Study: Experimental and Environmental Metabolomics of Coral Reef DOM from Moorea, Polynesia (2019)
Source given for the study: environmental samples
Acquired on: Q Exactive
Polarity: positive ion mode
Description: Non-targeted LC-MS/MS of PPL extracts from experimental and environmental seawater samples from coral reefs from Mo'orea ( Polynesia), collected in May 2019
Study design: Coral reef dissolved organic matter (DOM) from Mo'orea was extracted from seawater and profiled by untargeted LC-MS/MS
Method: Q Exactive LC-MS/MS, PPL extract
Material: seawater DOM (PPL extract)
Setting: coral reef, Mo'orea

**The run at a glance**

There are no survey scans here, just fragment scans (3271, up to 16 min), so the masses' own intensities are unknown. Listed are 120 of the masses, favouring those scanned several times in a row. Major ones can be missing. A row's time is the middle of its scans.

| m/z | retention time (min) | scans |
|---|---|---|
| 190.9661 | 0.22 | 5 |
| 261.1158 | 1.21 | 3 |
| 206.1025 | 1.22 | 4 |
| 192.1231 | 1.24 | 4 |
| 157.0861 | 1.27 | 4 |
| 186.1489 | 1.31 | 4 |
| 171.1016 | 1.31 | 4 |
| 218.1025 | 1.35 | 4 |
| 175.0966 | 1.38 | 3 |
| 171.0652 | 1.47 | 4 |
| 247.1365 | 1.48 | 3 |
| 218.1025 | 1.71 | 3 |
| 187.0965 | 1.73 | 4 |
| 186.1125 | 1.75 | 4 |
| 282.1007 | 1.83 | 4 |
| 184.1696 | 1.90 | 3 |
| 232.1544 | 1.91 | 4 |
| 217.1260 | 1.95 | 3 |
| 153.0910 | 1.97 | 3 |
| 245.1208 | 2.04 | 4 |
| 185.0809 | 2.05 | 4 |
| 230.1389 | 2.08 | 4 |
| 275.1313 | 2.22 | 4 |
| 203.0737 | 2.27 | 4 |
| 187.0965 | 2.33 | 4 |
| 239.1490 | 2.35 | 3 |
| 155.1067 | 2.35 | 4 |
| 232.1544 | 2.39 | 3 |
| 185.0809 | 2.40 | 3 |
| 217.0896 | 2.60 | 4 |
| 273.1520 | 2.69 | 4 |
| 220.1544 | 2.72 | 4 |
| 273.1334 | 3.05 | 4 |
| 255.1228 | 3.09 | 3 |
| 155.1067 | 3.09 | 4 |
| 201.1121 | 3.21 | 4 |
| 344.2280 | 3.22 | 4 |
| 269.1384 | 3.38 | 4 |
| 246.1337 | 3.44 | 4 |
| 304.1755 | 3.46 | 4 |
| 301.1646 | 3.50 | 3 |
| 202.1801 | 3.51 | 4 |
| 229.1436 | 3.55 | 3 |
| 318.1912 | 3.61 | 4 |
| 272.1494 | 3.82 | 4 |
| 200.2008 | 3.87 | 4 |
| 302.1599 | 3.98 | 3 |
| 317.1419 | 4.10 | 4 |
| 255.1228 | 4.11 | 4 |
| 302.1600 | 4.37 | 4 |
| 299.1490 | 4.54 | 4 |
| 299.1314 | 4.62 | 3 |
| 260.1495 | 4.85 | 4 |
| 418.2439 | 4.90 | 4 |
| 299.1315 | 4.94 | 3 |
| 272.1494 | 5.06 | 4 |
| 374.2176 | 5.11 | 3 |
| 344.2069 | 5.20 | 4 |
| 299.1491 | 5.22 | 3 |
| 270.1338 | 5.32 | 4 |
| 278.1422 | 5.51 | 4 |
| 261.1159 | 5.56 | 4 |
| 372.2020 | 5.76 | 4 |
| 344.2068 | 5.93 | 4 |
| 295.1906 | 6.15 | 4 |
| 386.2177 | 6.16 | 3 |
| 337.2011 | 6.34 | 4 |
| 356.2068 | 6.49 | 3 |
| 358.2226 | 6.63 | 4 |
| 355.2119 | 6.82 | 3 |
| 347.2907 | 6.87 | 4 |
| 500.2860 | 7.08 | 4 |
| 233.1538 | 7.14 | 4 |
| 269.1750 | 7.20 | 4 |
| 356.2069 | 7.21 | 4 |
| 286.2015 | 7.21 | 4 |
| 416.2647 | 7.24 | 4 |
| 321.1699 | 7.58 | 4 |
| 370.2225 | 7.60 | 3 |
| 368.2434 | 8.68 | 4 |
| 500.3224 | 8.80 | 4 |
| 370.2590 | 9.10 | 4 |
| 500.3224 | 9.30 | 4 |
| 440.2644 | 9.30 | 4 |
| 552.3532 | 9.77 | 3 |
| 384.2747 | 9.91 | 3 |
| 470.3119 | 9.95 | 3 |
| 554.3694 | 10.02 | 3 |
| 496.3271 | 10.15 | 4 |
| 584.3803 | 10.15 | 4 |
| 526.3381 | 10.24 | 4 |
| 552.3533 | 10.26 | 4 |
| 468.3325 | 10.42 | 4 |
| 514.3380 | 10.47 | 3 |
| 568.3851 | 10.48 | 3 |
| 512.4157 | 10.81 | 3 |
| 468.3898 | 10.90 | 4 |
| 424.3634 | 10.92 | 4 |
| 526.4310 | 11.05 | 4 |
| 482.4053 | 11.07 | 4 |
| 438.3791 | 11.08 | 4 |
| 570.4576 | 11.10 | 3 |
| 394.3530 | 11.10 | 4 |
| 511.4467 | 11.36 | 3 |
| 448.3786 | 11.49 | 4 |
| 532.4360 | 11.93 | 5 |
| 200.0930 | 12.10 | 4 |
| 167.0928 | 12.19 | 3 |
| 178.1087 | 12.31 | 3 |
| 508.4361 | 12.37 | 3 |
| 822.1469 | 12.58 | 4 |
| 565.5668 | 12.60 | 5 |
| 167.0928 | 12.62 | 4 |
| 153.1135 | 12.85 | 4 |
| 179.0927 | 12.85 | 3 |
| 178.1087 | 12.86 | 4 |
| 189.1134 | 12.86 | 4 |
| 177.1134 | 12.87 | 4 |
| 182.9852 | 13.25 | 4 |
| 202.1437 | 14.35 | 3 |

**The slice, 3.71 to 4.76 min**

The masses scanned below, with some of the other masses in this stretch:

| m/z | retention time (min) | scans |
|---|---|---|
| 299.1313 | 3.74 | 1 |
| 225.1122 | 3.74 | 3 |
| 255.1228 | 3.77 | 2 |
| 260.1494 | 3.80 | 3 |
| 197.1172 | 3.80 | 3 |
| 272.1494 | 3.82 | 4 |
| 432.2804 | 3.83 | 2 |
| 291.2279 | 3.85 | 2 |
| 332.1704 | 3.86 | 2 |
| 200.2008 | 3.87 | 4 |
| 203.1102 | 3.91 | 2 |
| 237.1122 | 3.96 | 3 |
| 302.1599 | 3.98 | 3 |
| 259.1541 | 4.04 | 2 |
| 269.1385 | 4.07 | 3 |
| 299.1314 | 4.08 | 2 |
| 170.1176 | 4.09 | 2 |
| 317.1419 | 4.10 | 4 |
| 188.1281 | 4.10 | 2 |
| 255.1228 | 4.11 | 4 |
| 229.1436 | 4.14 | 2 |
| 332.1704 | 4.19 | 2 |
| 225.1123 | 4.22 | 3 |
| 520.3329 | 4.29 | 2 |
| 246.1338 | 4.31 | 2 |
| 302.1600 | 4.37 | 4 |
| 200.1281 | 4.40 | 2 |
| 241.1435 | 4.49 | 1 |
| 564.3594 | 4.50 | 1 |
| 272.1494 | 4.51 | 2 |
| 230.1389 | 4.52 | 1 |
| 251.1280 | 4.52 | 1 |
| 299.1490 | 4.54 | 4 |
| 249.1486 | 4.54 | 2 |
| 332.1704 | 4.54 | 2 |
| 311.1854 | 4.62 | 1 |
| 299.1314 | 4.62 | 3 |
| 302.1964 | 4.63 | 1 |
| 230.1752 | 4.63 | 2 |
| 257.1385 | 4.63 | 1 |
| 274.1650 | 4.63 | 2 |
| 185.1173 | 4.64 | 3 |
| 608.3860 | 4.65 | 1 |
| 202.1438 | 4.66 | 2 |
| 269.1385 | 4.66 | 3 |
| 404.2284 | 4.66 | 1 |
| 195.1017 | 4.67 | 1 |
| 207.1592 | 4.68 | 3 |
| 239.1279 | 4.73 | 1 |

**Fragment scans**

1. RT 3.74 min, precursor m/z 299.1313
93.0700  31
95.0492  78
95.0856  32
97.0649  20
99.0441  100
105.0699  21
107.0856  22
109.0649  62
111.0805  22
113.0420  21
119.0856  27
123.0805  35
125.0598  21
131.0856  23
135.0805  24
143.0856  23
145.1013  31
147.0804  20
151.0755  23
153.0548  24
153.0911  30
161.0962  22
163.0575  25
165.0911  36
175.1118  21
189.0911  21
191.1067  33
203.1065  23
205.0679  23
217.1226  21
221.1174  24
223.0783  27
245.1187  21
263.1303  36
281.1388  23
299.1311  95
Tentative composition C15H23O4S+.
Annotated peaks:
- 93.0700 C7H9+
- 95.0492 C6H7O+
- 95.0856 C7H11+
- 97.0649 C6H9O+
- 99.0441 C5H7O2+
- 105.0699 C8H9+
- 107.0856 C8H11+
- 109.0649 C7H9O+
- 111.0805 C7H11O+
- 113.0420 C6H9S+
- 119.0856 C9H11+
- 131.0856 C10H11+
- 143.0856 C11H11+
- 147.0804 C10H11O+
- 151.0755 C9H11O2+
- 153.0548 C8H9O3+
- 161.0962 C11H13O+
- 163.0575 C10H11S+
- 175.1118 C12H15O+
- 189.0911 C12H13O2+
- 191.1067 C12H15O2+
- 203.1065 C13H15O2+
- 205.0679 C12H13OS+
- 217.1226 C14H17O2+
- 221.1174 C13H17O3+ (C2H6OS lost)
- 223.0783 C12H15O2S+ (C3H8O2 lost)
- 299.1311 C15H23O4S+ precursor

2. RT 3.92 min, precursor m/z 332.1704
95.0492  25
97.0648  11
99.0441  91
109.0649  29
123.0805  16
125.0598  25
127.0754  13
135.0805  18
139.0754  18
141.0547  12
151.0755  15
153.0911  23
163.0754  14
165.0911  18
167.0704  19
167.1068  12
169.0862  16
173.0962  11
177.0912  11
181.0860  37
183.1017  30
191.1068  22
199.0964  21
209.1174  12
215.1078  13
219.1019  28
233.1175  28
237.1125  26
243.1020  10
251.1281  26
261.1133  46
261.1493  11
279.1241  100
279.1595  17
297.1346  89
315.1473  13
C15H26NO7+; most likely C15H22O7 as [M+NH4]+. No structure assigned.
Annotated peaks:
- 95.0492 C6H7O+
- 97.0648 C6H9O+
- 99.0441 C5H7O2+
- 109.0649 C7H9O+
- 141.0547 C7H9O3+
- 151.0755 C9H11O2+
- 163.0754 C10H11O2+
- 167.0704 C9H11O3+
- 169.0862 C9H13O3+
- 173.0962 C12H13O+
- 177.0912 C11H13O2+
- 181.0860 C10H13O3+
- 183.1017 C10H15O3+
- 191.1068 C12H15O2+
- 199.0964 C10H15O4+
- 209.1174 C12H17O3+
- 215.1078 C14H15O2+
- 219.1019 C13H15O3+
- 233.1175 C14H17O3+
- 237.1125 C13H17O4+
- 243.1020 C15H15O3+
- 251.1281 C14H19O4+
- 261.1133 C15H17O4+
- 297.1346 C15H21O6+ (H2O + NH3 lost)

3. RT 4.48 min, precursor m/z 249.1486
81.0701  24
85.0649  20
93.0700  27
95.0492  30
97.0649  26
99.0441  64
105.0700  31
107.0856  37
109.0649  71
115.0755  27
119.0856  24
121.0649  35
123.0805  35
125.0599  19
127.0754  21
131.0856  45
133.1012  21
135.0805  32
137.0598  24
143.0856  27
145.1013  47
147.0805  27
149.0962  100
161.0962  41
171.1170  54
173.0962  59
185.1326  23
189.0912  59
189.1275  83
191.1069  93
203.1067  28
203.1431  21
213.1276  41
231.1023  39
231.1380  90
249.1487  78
Composition C15H21O3+; not identified further.
Annotated peaks:
- 81.0701 C6H9+
- 85.0649 C5H9O+
- 93.0700 C7H9+
- 95.0492 C6H7O+
- 97.0649 C6H9O+
- 99.0441 C5H7O2+
- 105.0700 C8H9+
- 107.0856 C8H11+
- 109.0649 C7H9O+
- 115.0755 C6H11O2+
- 119.0856 C9H11+
- 131.0856 C10H11+
- 137.0598 C8H9O2+
- 143.0856 C11H11+
- 147.0805 C10H11O+
- 161.0962 C11H13O+ (C4H8O2 lost)
- 171.1170 C13H15+ (C2H6O3 lost)
- 173.0962 C12H13O+ (C3H8O2 lost)
- 185.1326 C14H17+ (CH2O2 + H2O lost)
- 189.0912 C12H13O2+ (C3H8O lost)
- 189.1275 C13H17O+ (C2H4O2 lost)
- 191.1069 C12H15O2+ (C3H6O lost)
- 203.1067 C13H15O2+ (C2H6O lost)
- 203.1431 C14H19O+ (CH2O2 lost)
- 213.1276 C15H17O+ (2 H2O lost)
- 231.1380 C15H19O2+ (H2O lost)
- 249.1487 C15H21O3+ precursor

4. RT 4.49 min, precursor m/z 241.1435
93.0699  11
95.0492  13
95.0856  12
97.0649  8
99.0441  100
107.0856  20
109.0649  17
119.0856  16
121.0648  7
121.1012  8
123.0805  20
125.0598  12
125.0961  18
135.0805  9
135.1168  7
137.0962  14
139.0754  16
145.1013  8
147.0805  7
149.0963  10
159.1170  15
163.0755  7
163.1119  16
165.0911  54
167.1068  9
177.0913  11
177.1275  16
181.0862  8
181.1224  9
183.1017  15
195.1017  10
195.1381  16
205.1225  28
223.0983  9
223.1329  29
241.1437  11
Composition C13H21O4+; not identified further.
Annotated peaks:
- 93.0699 C7H9+
- 95.0492 C6H7O+
- 95.0856 C7H11+
- 97.0649 C6H9O+
- 99.0441 C5H7O2+
- 107.0856 C8H11+
- 109.0649 C7H9O+
- 119.0856 C9H11+
- 135.1168 C10H15+
- 147.0805 C10H11O+
- 159.1170 C12H15+
- 163.0755 C10H11O2+
- 163.1119 C11H15O+ (C2H6O3 lost)
- 177.0913 C11H13O2+
- 177.1275 C12H17O+ (CH2O2 + H2O lost)
- 181.0862 C10H13O3+ (C3H8O lost)
- 181.1224 C11H17O2+ (C2H4O2 lost)
- 183.1017 C10H15O3+ (C3H6O lost)
- 195.1017 C11H15O3+ (C2H6O lost)
- 195.1381 C12H19O2+ (CH2O2 lost)
- 205.1225 C13H17O2+ (2 H2O lost)
- 223.1329 C13H19O3+ (H2O lost)
- 241.1437 C13H21O4+ precursor
Candidates for C13H20O4 [M+H]+, with the chance of each:
- tridecane-2,5,8,11-tetrone, CCC(=O)CCC(=O)CCC(=O)CCC(C)=O 0.10
- tridecane-2,5,8,12-tetrone, CC(=O)CCCC(=O)CCC(=O)CCC(C)=O 0.06
- tridecane-2,5,9,12-tetrone, CC(=O)CCC(=O)CCCC(=O)CCC(C)=O 0.06
- none of these 0.78

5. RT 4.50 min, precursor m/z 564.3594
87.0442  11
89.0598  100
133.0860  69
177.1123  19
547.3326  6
Neutral formula C24H50O13 ([M+NH4]+); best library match dodecaethylene glycol, SMILES OCCOCCOCCOCCOCCOCCOCCOCCOCCOCCOCCOCCO. Class: Organic oxygen compounds / Organooxygen compounds.
Annotated peaks:
- 87.0442 C4H7O2+
- 89.0598 C4H9O2+ from *CCOCCO
- 177.1123 C8H17O4+ from *CCOCCOCCOCCO
- 547.3326 C24H51O13+ (NH3 lost)

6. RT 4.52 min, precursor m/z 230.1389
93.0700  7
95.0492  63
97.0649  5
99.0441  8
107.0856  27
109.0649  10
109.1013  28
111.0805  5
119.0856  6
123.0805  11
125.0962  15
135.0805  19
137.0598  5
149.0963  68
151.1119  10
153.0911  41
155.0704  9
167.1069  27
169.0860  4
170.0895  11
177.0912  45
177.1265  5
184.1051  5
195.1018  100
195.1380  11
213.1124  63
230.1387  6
Composition C11H20NO4+; not identified further.
Annotated peaks:
- 93.0700 C7H9+
- 95.0492 C6H7O+
- 97.0649 C6H9O+
- 99.0441 C5H7O2+
- 107.0856 C8H11+
- 109.0649 C7H9O+
- 109.1013 C8H13+
- 111.0805 C7H11O+
- 119.0856 C9H11+
- 137.0598 C8H9O2+
- 151.1119 C10H15O+ (CH5NO3 lost)
- 155.0704 C8H11O3+ (C3H9NO lost)
- 169.0860 C9H13O3+ (C2H7NO lost)
- 177.0912 C11H13O2+ (2 H2O + NH3 lost)
- 195.1018 C11H15O3+ (H2O + NH3 lost)
- 213.1124 C11H17O4+ (NH3 lost)
- 230.1387 C11H20NO4+ precursor

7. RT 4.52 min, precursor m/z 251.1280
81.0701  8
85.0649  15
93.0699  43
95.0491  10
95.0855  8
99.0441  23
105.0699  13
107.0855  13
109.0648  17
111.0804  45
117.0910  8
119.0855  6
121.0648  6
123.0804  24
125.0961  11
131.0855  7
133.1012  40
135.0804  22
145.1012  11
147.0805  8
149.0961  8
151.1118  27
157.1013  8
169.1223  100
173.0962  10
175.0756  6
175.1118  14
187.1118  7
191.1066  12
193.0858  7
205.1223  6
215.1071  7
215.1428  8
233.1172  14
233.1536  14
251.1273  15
Composition C14H19O4+; not identified further.
Annotated peaks:
- 81.0701 C6H9+
- 85.0649 C5H9O+
- 93.0699 C7H9+
- 95.0491 C6H7O+
- 95.0855 C7H11+
- 99.0441 C5H7O2+
- 105.0699 C8H9+
- 107.0855 C8H11+
- 109.0648 C7H9O+
- 111.0804 C7H11O+
- 117.0910 C6H13O2+
- 119.0855 C9H11+
- 131.0855 C10H11+
- 147.0805 C10H11O+
- 151.1118 C10H15O+
- 157.1013 C12H13+ (C2H6O4 lost)
- 169.1223 C10H17O2+ (C4H2O2 lost)
- 173.0962 C12H13O+ (C2H6O3 lost)
- 175.0756 C11H11O2+ (C3H8O2 lost)
- 175.1118 C12H15O+ (C2H4O3 lost)
- 187.1118 C13H15O+ (CH2O2 + H2O lost)
- 191.1066 C12H15O2+ (C2H4O2 lost)
- 193.0858 C11H13O3+ (C3H6O lost)
- 205.1223 C13H17O2+ (CH2O2 lost)
- 215.1071 C14H15O2+ (2 H2O lost)
- 233.1172 C14H17O3+ (H2O lost)
- 251.1273 C14H19O4+ precursor

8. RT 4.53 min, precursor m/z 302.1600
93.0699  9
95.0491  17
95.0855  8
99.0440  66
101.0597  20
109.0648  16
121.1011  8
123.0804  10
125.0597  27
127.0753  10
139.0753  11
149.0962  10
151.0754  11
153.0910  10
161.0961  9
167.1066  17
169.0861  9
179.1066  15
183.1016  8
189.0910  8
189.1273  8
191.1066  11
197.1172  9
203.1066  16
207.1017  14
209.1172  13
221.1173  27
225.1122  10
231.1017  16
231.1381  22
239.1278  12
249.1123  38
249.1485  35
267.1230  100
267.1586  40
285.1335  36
C14H24NO6+; most likely C14H20O6 as [M+NH4]+. No structure assigned.
Annotated peaks:
- 93.0699 C7H9+
- 95.0491 C6H7O+
- 95.0855 C7H11+
- 99.0440 C5H7O2+
- 101.0597 C5H9O2+
- 109.0648 C7H9O+
- 151.0754 C9H11O2+
- 161.0961 C11H13O+
- 169.0861 C9H13O3+
- 179.1066 C11H15O2+
- 183.1016 C10H15O3+
- 189.0910 C12H13O2+
- 189.1273 C13H17O+
- 191.1066 C12H15O2+
- 197.1172 C11H17O3+
- 203.1066 C13H15O2+
- 207.1017 C12H15O3+
- 209.1172 C12H17O3+ (C2H7NO3 lost)
- 221.1173 C13H17O3+
- 225.1122 C12H17O4+ (C2H7NO2 lost)
- 231.1017 C14H15O3+
- 239.1278 C13H19O4+ (CH5NO2 lost)
- 249.1123 C14H17O4+ (2 H2O + NH3 lost)
- 267.1230 C14H19O5+ (H2O + NH3 lost)
- 285.1335 C14H21O6+ (NH3 lost)

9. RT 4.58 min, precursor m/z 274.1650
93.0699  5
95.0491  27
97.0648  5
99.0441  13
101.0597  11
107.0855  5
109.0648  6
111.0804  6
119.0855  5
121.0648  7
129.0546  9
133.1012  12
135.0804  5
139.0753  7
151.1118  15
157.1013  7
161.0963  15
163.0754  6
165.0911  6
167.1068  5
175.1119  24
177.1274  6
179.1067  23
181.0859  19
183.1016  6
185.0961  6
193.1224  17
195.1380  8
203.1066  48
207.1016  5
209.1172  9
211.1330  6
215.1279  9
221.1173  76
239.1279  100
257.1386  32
Composition C13H24NO5+; not identified further.
Annotated peaks:
- 93.0699 C7H9+
- 95.0491 C6H7O+
- 97.0648 C6H9O+
- 99.0441 C5H7O2+
- 101.0597 C5H9O2+
- 107.0855 C8H11+
- 109.0648 C7H9O+
- 111.0804 C7H11O+
- 119.0855 C9H11+
- 129.0546 C6H9O3+
- 151.1118 C10H15O+
- 157.1013 C12H13+
- 161.0963 C11H13O+
- 163.0754 C10H11O2+
- 175.1119 C12H15O+
- 177.1274 C12H17O+
- 179.1067 C11H15O2+
- 181.0859 C10H13O3+
- 183.1016 C10H15O3+ (C3H9NO2 lost)
- 185.0961 C13H13O+
- 193.1224 C12H17O2+
- 195.1380 C12H19O2+ (CH5NO3 lost)
- 203.1066 C13H15O2+
- 207.1016 C12H15O3+
- 209.1172 C12H17O3+
- 211.1330 C12H19O3+ (CH5NO2 lost)
- 215.1279 C11H19O4+ (C2H5NO lost)
- 221.1173 C13H17O3+ (2 H2O + NH3 lost)
- 239.1279 C13H19O4+ (H2O + NH3 lost)
- 257.1386 C13H21O5+ (NH3 lost)

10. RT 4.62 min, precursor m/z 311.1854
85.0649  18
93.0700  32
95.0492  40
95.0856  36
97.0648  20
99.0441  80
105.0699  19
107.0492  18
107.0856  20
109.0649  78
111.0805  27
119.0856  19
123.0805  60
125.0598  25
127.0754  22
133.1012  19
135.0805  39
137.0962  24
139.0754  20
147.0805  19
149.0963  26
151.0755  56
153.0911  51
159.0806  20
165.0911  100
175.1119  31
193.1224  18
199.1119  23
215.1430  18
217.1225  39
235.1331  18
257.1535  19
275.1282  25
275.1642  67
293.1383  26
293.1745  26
Composition C17H27O5+; not identified further.
Annotated peaks:
- 85.0649 C5H9O+
- 93.0700 C7H9+
- 95.0492 C6H7O+
- 95.0856 C7H11+
- 97.0648 C6H9O+
- 99.0441 C5H7O2+
- 105.0699 C8H9+
- 107.0492 C7H7O+
- 107.0856 C8H11+
- 109.0649 C7H9O+
- 111.0805 C7H11O+
- 119.0856 C9H11+
- 147.0805 C10H11O+
- 151.0755 C9H11O2+
- 159.0806 C11H11O+
- 175.1119 C12H15O+
- 193.1224 C12H17O2+
- 199.1119 C14H15O+
- 215.1430 C15H19O+
- 217.1225 C14H17O2+
- 235.1331 C14H19O3+ (C3H8O2 lost)
- 257.1535 C17H21O2+ (3 H2O lost)
- 275.1642 C17H23O3+ (2 H2O lost)
- 293.1745 C17H25O4+ (H2O lost)

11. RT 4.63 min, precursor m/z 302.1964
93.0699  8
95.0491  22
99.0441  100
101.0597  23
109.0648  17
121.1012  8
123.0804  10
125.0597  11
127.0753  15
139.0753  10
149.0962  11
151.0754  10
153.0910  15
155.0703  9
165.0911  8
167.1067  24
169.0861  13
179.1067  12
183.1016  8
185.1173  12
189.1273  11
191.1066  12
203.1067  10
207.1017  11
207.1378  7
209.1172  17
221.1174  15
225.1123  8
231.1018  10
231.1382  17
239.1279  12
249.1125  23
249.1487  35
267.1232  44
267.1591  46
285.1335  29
C15H28NO5+; most likely C15H24O5 as [M+NH4]+. No structure assigned.
Annotated peaks:
- 93.0699 C7H9+
- 95.0491 C6H7O+
- 99.0441 C5H7O2+
- 101.0597 C5H9O2+
- 109.0648 C7H9O+
- 151.0754 C9H11O2+
- 155.0703 C8H11O3+
- 169.0861 C9H13O3+
- 183.1016 C10H15O3+
- 185.1173 C10H17O3+
- 189.1273 C13H17O+
- 191.1066 C12H15O2+
- 203.1067 C13H15O2+
- 207.1017 C12H15O3+
- 207.1378 C13H19O2+
- 209.1172 C12H17O3+
- 221.1174 C13H17O3+
- 225.1123 C12H17O4+
- 231.1382 C15H19O2+
- 239.1279 C13H19O4+
- 249.1487 C15H21O3+ (2 H2O + NH3 lost)
- 267.1591 C15H23O4+ (H2O + NH3 lost)

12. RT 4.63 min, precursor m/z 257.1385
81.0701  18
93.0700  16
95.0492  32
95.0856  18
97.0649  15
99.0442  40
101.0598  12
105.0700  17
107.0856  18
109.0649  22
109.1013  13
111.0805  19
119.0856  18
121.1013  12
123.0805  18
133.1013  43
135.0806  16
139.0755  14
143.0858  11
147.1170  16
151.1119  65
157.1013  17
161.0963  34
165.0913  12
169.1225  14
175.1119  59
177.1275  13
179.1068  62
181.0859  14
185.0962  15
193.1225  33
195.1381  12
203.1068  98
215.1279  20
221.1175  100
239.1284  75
Composition C13H21O5+; not identified further.
Annotated peaks:
- 81.0701 C6H9+
- 93.0700 C7H9+
- 95.0492 C6H7O+
- 95.0856 C7H11+
- 97.0649 C6H9O+
- 99.0442 C5H7O2+
- 101.0598 C5H9O2+
- 105.0700 C8H9+
- 107.0856 C8H11+
- 109.0649 C7H9O+
- 109.1013 C8H13+
- 111.0805 C7H11O+
- 119.0856 C9H11+
- 143.0858 C11H11+
- 147.1170 C11H15+
- 151.1119 C10H15O+
- 157.1013 C12H13+
- 161.0963 C11H13O+
- 169.1225 C10H17O2+ (C3H4O3 lost)
- 175.1119 C12H15O+
- 177.1275 C12H17O+ (CH4O4 lost)
- 179.1068 C11H15O2+ (C2H6O3 lost)
- 181.0859 C10H13O3+ (C3H8O2 lost)
- 185.0962 C13H13O+
- 193.1225 C12H17O2+ (CH2O2 + H2O lost)
- 195.1381 C12H19O2+ (CH2O3 lost)
- 203.1068 C13H15O2+ (3 H2O lost)
- 215.1279 C11H19O4+ (C2H2O lost)
- 221.1175 C13H17O3+ (2 H2O lost)
- 239.1284 C13H19O4+ (H2O lost)

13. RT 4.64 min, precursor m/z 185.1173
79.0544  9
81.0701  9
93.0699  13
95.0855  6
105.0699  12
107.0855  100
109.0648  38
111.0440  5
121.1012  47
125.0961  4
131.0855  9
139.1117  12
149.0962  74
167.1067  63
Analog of Loliolide (CC1(C)CC(O)CC2(C)OC(=O)C=C12); mass difference -12.0000, -C. 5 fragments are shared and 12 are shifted. Likely C10H16O3, observed as [M+H]+. The scaffold is a hypothesis.
Annotated peaks:
- 79.0544 C6H7+
- 81.0701 C6H9+
- 93.0699 C7H9+ (C3H8O3 lost)
- 95.0855 C7H11+ (C3H6O3 lost)
- 105.0699 C8H9+
- 107.0855 C8H11+ (C2H6O3 lost)
- 109.0648 C7H9O+ (C3H8O2 lost)
- 111.0440 C6H7O2+ (C4H10O lost)
- 131.0855 C10H11+ (3 H2O lost)
- 139.1117 C9H15O+ (CH2O2 lost)

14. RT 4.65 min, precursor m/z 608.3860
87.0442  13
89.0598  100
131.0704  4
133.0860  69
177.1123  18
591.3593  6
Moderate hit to HO-PEG13-OH, OCCOCCOCCOCCOCCOCCOCCOCCOCCOCCOCCOCCOCCO; C26H54O14 as [M+NH4]+. The formula is firmer than the structure.
Annotated peaks:
- 87.0442 C4H7O2+
- 89.0598 C4H9O2+
- 177.1123 C8H17O4+

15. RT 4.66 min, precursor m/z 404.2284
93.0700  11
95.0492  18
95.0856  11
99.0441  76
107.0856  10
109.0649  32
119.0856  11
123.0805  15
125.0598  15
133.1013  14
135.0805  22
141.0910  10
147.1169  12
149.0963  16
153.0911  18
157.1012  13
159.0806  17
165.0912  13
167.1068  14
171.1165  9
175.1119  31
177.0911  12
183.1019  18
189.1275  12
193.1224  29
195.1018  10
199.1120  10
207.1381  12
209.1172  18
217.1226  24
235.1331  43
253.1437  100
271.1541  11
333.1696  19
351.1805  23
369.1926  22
C19H34NO8+; most likely C19H30O8 as [M+NH4]+. No structure assigned.
Annotated peaks:
- 93.0700 C7H9+
- 95.0492 C6H7O+
- 95.0856 C7H11+
- 99.0441 C5H7O2+
- 107.0856 C8H11+
- 109.0649 C7H9O+
- 119.0856 C9H11+
- 141.0910 C8H13O2+
- 147.1169 C11H15+
- 157.1012 C12H13+
- 159.0806 C11H11O+
- 171.1165 C13H15+
- 175.1119 C12H15O+
- 177.0911 C11H13O2+
- 183.1019 C10H15O3+
- 189.1275 C13H17O+
- 193.1224 C12H17O2+
- 195.1018 C11H15O3+
- 199.1120 C14H15O+
- 207.1381 C13H19O2+
- 209.1172 C12H17O3+
- 217.1226 C14H17O2+
- 253.1437 C14H21O4+
- 271.1541 C14H23O5+
- 333.1696 C19H25O5+
- 351.1805 C19H27O6+ (2 H2O + NH3 lost)

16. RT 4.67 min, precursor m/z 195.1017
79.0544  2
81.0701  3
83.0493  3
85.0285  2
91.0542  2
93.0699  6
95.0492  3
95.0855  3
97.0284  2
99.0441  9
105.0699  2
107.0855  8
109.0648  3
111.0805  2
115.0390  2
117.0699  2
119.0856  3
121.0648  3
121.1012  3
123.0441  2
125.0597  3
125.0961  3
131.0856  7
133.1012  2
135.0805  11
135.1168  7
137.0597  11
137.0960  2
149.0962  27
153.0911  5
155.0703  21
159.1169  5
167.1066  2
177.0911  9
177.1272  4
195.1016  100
Composition C11H15O3+; not identified further.
Annotated peaks:
- 79.0544 C6H7+
- 81.0701 C6H9+
- 83.0493 C5H7O+
- 85.0285 C4H5O2+
- 91.0542 C7H7+
- 93.0699 C7H9+
- 95.0492 C6H7O+
- 95.0855 C7H11+
- 97.0284 C5H5O2+ (C6H10O lost)
- 99.0441 C5H7O2+ (C6H8O lost)
- 105.0699 C8H9+ (C3H6O3 lost)
- 107.0855 C8H11+ (C3H4O3 lost)
- 109.0648 C7H9O+ (C4H6O2 lost)
- 111.0805 C7H11O+ (C4H4O2 lost)
- 115.0390 C5H7O3+ (C6H8 lost)
- 117.0699 C9H9+ (C2H6O3 lost)
- 119.0856 C9H11+ (C2H4O3 lost)
- 123.0441 C7H7O2+ (C4H8O lost)
- 131.0856 C10H11+ (CH2O2 + H2O lost)
- 137.0597 C8H9O2+ (C3H6O lost)
- 155.0703 C8H11O3+ (C3H4 lost)
- 177.0911 C11H13O2+ (H2O lost)
- 195.1016 C11H15O3+ precursor

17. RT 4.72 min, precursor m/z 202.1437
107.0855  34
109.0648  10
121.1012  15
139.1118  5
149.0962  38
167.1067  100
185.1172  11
Elutes with scan 13, and together they fit one molecule, C10H16O3, as [M+H]+ there and [M+NH4]+ here. So this ion is probably C10H20NO3+.
Annotated peaks:
- 107.0855 C8H11+
- 109.0648 C7H9O+
- 139.1118 C9H15O+ (CH5NO2 lost)
- 185.1172 C10H17O3+ (NH3 lost)
Candidates for C10H16O3 [M+NH4]+, with the chance of each:
- CC(=O)CCCCC1CCC(=O)O1 (in silico) 0.17
- CC(=O)CCC1CC(=O)OC1(C)C 0.03
- 6,6-dimethyl-5-(2-oxopropyl)oxan-2-one, CC(=O)CC1CCC(=O)OC1(C)C 0.03
- none of these 0.77

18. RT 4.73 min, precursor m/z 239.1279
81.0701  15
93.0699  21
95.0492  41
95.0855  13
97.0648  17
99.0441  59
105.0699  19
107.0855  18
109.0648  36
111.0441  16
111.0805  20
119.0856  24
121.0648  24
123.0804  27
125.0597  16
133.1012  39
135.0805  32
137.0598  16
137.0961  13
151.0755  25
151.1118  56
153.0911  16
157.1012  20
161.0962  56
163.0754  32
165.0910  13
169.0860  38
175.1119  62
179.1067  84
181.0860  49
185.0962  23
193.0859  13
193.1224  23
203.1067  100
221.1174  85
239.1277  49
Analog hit: artemisinin | CC1CCC2C(C)C(=O)OC3OC4(C)CCC1C32OO4 | [M+H-H2O]+ | delta -26.0157 | -C2H2. 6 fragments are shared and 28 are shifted. That gives C13H19O4+. The scaffold is a hypothesis.
Annotated peaks:
- 81.0701 C6H9+
- 93.0699 C7H9+
- 95.0492 C6H7O+
- 95.0855 C7H11+
- 97.0648 C6H9O+
- 99.0441 C5H7O2+
- 105.0699 C8H9+
- 107.0855 C8H11+
- 109.0648 C7H9O+
- 119.0856 C9H11+
- 151.0755 C9H11O2+ (C4H8O2 lost)
- 151.1118 C10H15O+ (C3H4O3 lost)
- 157.1012 C12H13+
- 161.0962 C11H13O+ (C2H6O3 lost)
- 163.0754 C10H11O2+ (C3H8O2 lost)
- 175.1119 C12H15O+ (CH2O2 + H2O lost)
- 179.1067 C11H15O2+ (C2H4O2 lost)
- 181.0860 C10H13O3+ (C3H6O lost)
- 185.0962 C13H13O+ (3 H2O lost)
- 193.1224 C12H17O2+ (CH2O2 lost)
- 203.1067 C13H15O2+ (2 H2O lost)
- 221.1174 C13H17O3+ (H2O lost)
- 239.1277 C13H19O4+ precursor

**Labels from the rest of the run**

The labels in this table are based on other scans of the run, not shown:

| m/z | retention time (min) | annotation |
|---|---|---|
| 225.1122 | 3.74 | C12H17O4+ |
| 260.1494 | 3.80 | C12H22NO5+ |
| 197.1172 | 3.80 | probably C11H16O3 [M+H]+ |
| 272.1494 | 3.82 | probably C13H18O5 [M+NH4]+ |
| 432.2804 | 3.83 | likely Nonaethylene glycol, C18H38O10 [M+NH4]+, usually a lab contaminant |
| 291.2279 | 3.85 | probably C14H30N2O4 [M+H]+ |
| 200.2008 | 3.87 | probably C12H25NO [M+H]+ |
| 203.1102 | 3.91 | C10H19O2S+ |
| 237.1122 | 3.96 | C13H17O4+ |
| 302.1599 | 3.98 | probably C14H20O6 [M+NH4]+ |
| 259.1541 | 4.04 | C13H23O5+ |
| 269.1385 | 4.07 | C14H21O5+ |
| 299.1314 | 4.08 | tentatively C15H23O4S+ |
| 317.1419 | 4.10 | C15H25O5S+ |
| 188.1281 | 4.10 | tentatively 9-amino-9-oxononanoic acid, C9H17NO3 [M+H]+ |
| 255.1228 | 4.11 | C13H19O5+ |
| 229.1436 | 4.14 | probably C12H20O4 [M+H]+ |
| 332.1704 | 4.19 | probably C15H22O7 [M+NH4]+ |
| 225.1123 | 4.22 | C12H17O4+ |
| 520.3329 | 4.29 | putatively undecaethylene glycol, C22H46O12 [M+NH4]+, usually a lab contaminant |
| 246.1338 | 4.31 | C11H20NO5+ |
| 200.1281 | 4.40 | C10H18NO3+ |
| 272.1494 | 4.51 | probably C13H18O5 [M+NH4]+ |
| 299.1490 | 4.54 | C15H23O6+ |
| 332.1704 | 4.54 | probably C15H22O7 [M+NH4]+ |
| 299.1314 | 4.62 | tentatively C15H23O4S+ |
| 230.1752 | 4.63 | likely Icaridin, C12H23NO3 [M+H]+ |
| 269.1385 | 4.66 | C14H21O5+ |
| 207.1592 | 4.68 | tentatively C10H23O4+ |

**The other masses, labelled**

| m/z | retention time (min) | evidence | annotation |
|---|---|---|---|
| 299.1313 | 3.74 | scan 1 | tentatively C15H23O4S+ |
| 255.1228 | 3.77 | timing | probably [M+H]+ of the molecule that gives 272.1494 (C13H18O5) |
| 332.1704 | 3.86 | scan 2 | probably C15H22O7 [M+NH4]+ |
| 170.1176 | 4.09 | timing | probably [M+H-H2O]+ of the molecule that gives 188.1281 (tentatively 9-amino-9-oxononanoic acid) |
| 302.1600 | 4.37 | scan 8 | probably C14H20O6 [M+NH4]+ |
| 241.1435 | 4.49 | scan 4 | C13H21O4+ |
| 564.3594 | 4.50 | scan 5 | putatively dodecaethylene glycol, C24H50O13 [M+NH4]+, usually a lab contaminant |
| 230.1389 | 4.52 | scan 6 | C11H20NO4+ |
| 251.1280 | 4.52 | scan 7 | C14H19O4+ |
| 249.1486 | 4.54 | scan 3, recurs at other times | C15H21O3+ (perhaps background, or a peak's tail) |
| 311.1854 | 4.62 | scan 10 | C17H27O5+ |
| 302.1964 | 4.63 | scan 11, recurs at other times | probably C15H24O5 [M+NH4]+ (perhaps background, or a peak's tail) |
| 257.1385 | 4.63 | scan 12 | C13H21O5+ |
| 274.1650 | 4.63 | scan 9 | C13H24NO5+ |
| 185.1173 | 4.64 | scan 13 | probably C10H16O3 [M+H]+ |
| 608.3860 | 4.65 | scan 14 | tentatively HO-PEG13-OH or an isomer, C26H54O14 [M+NH4]+, usually a lab contaminant |
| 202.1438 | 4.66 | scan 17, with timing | probably [M+NH4]+ of the molecule that gives 185.1173 (C10H16O3) |
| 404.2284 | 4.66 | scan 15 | probably C19H30O8 [M+NH4]+ |
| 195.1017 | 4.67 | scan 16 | C11H15O3+ |
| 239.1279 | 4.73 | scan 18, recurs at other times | C13H19O4+ (perhaps background, or a peak's tail) |

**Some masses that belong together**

- At 3.82 min, 2 masses probably come from one molecule, C13H18O5: 272.1494 [M+NH4]+ and 255.1228 [M+H]+.
- At 4.10 min, 2 masses probably come from one molecule, tentatively 9-amino-9-oxononanoic acid (C9H17NO3): 188.1281 [M+H]+ and 170.1176 [M+H-H2O]+.
- At 4.64 min, 2 masses probably come from one molecule, C10H16O3: 185.1173 [M+H]+ and 202.1438 [M+NH4]+.